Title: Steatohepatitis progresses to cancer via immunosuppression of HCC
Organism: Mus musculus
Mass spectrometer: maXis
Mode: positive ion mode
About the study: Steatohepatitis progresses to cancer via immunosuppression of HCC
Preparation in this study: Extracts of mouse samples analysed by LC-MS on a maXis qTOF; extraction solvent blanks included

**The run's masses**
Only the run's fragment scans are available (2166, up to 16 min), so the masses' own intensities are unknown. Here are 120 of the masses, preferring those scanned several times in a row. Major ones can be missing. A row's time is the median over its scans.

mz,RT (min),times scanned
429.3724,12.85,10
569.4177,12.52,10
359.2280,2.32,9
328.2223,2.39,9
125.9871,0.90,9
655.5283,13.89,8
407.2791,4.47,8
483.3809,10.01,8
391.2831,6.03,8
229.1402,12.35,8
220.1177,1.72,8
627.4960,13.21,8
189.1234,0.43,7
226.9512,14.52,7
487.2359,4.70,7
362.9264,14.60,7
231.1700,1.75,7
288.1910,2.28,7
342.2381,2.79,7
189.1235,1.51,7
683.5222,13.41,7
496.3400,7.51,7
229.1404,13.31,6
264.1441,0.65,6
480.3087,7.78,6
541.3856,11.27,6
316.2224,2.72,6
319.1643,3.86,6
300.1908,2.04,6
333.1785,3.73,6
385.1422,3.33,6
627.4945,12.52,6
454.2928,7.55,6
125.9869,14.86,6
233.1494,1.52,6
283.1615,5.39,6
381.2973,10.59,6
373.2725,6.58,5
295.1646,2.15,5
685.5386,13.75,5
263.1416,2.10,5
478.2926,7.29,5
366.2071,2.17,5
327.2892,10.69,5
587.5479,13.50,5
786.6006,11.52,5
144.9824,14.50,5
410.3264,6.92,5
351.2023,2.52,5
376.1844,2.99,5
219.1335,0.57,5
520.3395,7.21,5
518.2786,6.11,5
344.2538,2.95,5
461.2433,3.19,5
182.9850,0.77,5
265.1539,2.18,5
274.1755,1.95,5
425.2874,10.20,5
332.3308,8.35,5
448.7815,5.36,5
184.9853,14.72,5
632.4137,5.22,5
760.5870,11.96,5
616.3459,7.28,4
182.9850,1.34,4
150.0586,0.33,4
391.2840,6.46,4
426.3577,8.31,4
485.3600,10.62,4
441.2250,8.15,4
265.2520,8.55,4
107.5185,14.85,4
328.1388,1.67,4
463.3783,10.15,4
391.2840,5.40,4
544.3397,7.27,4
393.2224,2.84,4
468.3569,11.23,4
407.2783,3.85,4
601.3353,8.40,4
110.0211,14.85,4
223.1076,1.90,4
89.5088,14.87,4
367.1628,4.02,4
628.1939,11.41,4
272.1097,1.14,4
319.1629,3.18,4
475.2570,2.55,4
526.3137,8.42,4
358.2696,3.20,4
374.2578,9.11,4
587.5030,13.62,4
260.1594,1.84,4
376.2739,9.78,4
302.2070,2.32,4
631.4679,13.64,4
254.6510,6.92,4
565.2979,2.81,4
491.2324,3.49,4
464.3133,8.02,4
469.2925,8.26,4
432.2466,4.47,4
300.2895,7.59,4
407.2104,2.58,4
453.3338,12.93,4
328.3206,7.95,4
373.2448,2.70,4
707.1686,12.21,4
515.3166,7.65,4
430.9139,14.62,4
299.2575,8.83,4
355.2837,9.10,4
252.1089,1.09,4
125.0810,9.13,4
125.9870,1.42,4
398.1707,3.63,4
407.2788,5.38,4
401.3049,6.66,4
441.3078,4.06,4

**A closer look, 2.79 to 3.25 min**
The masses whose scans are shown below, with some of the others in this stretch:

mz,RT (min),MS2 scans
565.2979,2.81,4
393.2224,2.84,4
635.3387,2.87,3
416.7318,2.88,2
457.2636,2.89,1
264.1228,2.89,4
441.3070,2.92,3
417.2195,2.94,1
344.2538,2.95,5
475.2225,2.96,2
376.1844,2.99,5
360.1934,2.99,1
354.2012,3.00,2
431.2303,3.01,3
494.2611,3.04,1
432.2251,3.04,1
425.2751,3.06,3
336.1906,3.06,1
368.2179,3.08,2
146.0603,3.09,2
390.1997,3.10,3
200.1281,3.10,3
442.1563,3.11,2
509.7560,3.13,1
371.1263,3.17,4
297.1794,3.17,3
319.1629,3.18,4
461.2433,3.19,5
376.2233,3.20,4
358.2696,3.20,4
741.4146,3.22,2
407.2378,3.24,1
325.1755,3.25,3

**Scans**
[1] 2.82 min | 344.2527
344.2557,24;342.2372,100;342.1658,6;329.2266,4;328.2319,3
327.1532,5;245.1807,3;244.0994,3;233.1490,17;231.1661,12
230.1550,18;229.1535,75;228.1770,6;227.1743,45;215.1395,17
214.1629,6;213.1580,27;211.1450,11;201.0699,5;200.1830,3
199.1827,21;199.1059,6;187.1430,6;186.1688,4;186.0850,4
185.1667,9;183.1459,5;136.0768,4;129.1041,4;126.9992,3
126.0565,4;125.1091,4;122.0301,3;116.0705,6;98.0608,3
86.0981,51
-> Best ion formula, uncertain: C17H34N3O4+. A better scan would help confirm this.

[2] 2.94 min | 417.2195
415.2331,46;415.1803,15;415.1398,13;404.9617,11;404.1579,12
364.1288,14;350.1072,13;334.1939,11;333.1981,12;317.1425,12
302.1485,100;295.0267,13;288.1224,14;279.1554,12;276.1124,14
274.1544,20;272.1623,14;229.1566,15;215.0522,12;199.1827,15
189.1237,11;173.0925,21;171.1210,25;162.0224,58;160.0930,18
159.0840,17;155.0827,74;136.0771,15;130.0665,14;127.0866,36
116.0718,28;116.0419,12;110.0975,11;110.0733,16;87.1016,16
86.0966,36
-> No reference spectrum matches. No confident formula. Small ions: 127.0866 C6H11N2O+, 86.0966 C5H12N+. Possible markers: 86.0966 (leucine or isoleucine immonium).

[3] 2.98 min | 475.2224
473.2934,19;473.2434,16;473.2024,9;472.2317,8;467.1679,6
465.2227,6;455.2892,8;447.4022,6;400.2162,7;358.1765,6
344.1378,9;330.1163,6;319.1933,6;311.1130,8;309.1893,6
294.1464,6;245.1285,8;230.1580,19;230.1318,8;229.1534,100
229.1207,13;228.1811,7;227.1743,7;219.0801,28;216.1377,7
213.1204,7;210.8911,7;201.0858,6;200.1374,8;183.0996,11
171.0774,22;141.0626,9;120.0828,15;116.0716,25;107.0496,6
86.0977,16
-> Composition C20H35N4O7S+; not identified further. A better scan would help confirm this.

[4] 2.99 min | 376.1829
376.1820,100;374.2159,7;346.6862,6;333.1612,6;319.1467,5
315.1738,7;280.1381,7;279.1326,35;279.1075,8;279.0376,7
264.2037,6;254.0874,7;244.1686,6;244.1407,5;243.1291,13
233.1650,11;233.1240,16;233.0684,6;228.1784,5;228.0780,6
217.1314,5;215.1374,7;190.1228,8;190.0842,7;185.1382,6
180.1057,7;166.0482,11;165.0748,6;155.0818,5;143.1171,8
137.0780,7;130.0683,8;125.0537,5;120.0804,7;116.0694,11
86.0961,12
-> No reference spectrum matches. No confident formula. Neutral losses: C5H8O4 to 244.1407. Small ions: 155.0818 C7H11N2O2+, 120.0804 C8H10N+, 86.0961 C5H12N+. Possible markers: 120.0804 (phenylalanine immonium), 86.0961 (leucine or isoleucine immonium).

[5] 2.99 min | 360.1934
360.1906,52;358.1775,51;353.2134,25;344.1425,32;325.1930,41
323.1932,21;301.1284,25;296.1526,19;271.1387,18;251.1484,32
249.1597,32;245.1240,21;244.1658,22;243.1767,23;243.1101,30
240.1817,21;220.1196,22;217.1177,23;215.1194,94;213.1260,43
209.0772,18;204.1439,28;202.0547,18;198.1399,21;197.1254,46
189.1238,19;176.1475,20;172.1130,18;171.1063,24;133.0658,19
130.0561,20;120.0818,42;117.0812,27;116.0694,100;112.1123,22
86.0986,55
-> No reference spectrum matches. No confident formula. Neutral losses: C6H10O5 to 198.1399. Small ions: 112.1123 C7H14N+.

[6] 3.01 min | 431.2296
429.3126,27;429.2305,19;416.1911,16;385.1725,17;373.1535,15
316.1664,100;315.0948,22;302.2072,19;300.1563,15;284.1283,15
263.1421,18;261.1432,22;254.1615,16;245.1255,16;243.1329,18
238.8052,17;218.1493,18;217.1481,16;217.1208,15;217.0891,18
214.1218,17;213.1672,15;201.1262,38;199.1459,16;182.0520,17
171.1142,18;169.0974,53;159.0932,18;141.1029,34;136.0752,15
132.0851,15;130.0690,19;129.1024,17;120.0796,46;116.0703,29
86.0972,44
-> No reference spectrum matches. No confident formula. Small ions: 169.0974 C8H13N2O2+, 141.1029 C7H13N2O+, 129.1024 C6H13N2O+, 116.0703 C5H10NO2+, 86.0972 C5H12N+. Possible markers: 86.0972 (leucine or isoleucine immonium).

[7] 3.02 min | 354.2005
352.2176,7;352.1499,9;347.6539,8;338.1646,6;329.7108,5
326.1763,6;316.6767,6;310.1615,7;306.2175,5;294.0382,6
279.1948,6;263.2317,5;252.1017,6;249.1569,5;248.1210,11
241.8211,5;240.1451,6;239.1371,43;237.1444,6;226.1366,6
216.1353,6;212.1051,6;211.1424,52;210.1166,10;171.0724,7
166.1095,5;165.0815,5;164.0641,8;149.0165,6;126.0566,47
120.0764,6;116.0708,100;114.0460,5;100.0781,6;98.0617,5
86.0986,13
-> Best ion formula, uncertain: C17H28N3O5+. A better scan would help confirm this.

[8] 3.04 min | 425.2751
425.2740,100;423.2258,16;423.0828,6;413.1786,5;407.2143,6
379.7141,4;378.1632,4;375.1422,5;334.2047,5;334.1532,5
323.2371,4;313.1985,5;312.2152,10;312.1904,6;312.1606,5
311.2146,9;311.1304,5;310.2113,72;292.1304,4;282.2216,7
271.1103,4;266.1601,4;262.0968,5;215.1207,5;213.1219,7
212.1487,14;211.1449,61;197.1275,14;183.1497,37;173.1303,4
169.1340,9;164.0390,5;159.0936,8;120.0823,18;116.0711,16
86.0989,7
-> Ion C21H37N4O5+, likely [M+H]+ of C21H36N4O5; structure open.
Chance of each structure for C21H36N4O5 [M+H]+: CC(C)CC(N)C(=O)N1CCCC1C(=O)NC(C(=O)N1CCCC1C(=O)O)C(C)C (in silico) 7%; CCC(C)C(N)C(=O)N1CCCC1C(=O)NC(C(=O)N1CCCC1C(=O)O)C(C)C (in silico) 5%; not listed 88%
Annotated peaks: 116.0711 C5H10NO2+; 169.1340 C9H17N2O+; 183.1497 C10H19N2O+; 197.1275 C10H17N2O2+; 211.1449 C11H19N2O2+; 282.2216 C20H28N+; 310.2113 C16H28N3O3+; 312.1904 C15H26N3O4+; 312.2152 C15H28N4O3+•; 425.2740 C21H37N4O5+ (precursor)

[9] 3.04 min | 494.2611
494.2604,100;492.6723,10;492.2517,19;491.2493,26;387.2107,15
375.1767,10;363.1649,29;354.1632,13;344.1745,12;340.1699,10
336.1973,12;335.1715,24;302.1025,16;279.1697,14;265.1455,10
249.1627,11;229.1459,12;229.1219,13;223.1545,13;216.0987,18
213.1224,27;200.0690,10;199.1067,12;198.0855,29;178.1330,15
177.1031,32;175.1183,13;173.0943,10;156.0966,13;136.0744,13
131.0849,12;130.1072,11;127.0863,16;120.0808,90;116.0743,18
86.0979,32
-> Best ion formula, uncertain: C23H36N5O7+.
Annotated peaks: 120.0808 C8H10N+; 127.0863 C6H11N2O+; 131.0849 C10H11+; 136.0744 C6H8N4+•; 173.0943 C10H11N3+•; 175.1183 C6H15N4O2+; 177.1031 C10H13N2O+; 178.1330 C10H16N3+; 199.1067 C7H13N5O2+•; 216.0987 C8H14N3O4+; 229.1219 C15H17O2+; 249.1627 C19H21+; 265.1455 C16H17N4+; 279.1697 C15H23N2O3+; 302.1025 C16H16NO5+; 335.1715 C16H23N4O4+; 344.1745 C22H22N3O+; 363.1649 C17H23N4O5+; 375.1767 C14H25N5O7+•; 494.2604 C23H36N5O7+ (precursor)

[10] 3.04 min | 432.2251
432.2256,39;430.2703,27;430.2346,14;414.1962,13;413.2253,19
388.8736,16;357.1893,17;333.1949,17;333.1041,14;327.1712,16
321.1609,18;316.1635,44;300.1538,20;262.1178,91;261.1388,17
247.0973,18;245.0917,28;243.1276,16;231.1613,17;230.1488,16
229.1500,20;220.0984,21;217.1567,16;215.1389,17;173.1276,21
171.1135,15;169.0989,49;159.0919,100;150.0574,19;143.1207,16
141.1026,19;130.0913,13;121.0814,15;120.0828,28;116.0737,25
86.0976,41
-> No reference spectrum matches. No confident formula. Small ions: 159.0919 C10H11N2+, 141.1026 C7H13N2O+. Possible markers: 159.0919 (tryptophan immonium).

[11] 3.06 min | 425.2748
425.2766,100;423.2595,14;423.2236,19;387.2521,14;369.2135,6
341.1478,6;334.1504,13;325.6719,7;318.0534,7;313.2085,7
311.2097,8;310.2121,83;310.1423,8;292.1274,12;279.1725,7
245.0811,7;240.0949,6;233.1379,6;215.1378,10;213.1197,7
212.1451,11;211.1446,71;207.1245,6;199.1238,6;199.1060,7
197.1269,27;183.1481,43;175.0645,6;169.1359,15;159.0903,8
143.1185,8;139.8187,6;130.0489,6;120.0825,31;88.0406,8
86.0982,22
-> Best ion formula, uncertain: C21H37N4O5+. A better scan would help confirm this.

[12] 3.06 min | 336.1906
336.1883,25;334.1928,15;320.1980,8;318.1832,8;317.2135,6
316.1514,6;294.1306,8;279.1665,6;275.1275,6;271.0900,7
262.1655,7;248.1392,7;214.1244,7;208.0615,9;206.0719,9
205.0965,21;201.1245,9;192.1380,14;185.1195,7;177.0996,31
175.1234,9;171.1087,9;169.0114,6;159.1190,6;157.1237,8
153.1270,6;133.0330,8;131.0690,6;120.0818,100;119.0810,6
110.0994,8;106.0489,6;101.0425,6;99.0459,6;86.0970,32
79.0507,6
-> Best ion formula, uncertain: C17H26N3O4+. A better scan would help confirm this.

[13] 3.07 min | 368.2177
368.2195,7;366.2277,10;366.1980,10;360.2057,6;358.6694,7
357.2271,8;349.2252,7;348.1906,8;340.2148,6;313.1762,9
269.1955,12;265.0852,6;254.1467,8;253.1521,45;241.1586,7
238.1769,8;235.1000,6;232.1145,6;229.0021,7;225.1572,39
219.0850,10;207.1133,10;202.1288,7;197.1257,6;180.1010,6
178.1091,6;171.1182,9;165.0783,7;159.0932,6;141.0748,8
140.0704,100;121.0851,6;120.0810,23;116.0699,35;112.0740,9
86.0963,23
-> Best ion formula, uncertain: C18H30N3O5+.
Chance of each structure for C18H29N3O5 [M+H]+: CCC(C)C(NC(=O)C1CCCN1C(C)=O)C(=O)N1CCCC1C(=O)O (in silico) 7%; CC(=O)N1CCCC1C(=O)NC(CC(C)C)C(=O)N1CCCC1C(=O)O (in silico) 6%; C=CC(=O)N1CC2(CCN(C(=O)OC(=O)C(NC)C(C)C)CC2)OC1C 3%; not listed 84%
Annotated peaks: 86.0963 C5H12N+; 116.0699 C5H10NO2+; 120.0810 C8H10N+; 140.0704 C7H10NO2+; 180.1010 C10H14NO2+; 207.1133 C11H15N2O2+; 238.1769 C9H24N3O4+; 241.1586 C17H21O+; 313.1762 C15H25N2O5+ (C3H5N lost); 368.2195 C18H30N3O5+ (precursor)

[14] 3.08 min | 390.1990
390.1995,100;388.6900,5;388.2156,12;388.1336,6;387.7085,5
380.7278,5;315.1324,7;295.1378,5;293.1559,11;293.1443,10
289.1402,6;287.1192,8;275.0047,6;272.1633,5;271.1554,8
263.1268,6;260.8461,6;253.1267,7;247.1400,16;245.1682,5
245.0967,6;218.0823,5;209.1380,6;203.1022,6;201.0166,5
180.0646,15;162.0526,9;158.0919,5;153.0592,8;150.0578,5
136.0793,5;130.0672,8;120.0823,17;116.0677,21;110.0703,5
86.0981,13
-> Best ion formula, uncertain: C18H29N3NaO5+. This ion alone may not settle the call.

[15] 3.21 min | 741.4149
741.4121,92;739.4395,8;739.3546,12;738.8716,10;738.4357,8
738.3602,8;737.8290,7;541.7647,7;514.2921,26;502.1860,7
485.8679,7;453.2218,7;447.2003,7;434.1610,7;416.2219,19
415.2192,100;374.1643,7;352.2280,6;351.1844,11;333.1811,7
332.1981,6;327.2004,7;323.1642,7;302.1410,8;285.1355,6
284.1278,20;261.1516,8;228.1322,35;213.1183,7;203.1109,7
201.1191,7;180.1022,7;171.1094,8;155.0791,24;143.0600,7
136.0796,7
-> Best formula C40H50F2N10O2 as [M+H]+; not identified further.
Annotated peaks: 143.0600 C9H7N2+; 180.1022 C10H14NO2+; 201.1191 C10H15F2N2+; 284.1278 C10H15FN7O2+; 323.1642 C14H20FN6O2+; 332.1981 C16H23FN7+; 333.1811 C19H21N6+; 434.1610 C26H20N5O2+; 741.4121 C40H51F2N10O2+ (precursor)

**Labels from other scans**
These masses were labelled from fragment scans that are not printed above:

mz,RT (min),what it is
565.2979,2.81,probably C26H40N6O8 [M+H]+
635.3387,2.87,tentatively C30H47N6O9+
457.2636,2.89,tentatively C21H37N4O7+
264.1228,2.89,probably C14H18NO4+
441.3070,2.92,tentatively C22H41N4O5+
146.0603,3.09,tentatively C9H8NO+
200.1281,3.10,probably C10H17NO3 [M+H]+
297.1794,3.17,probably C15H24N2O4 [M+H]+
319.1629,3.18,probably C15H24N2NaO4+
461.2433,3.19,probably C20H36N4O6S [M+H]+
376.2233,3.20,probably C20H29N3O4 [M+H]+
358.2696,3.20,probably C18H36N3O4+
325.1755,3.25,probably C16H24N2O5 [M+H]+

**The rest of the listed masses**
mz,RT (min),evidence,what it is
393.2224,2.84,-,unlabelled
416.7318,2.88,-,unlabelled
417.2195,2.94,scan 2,unlabelled
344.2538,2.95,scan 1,tentatively C17H34N3O4+
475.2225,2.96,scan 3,probably C20H35N4O7S+
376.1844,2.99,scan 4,unlabelled
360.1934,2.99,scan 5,unlabelled
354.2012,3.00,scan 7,tentatively C17H28N3O5+
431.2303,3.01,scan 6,unlabelled
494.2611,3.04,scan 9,tentatively C23H36N5O7+
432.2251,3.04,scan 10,unlabelled
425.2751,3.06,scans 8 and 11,probably C21H36N4O5 [M+H]+
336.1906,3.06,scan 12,tentatively C17H26N3O4+
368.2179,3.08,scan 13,tentatively C18H30N3O5+
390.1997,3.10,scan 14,tentatively C18H29N3NaO5+
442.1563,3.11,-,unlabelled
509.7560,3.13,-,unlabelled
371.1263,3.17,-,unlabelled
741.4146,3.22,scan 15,probably C40H50F2N10O2 [M+H]+
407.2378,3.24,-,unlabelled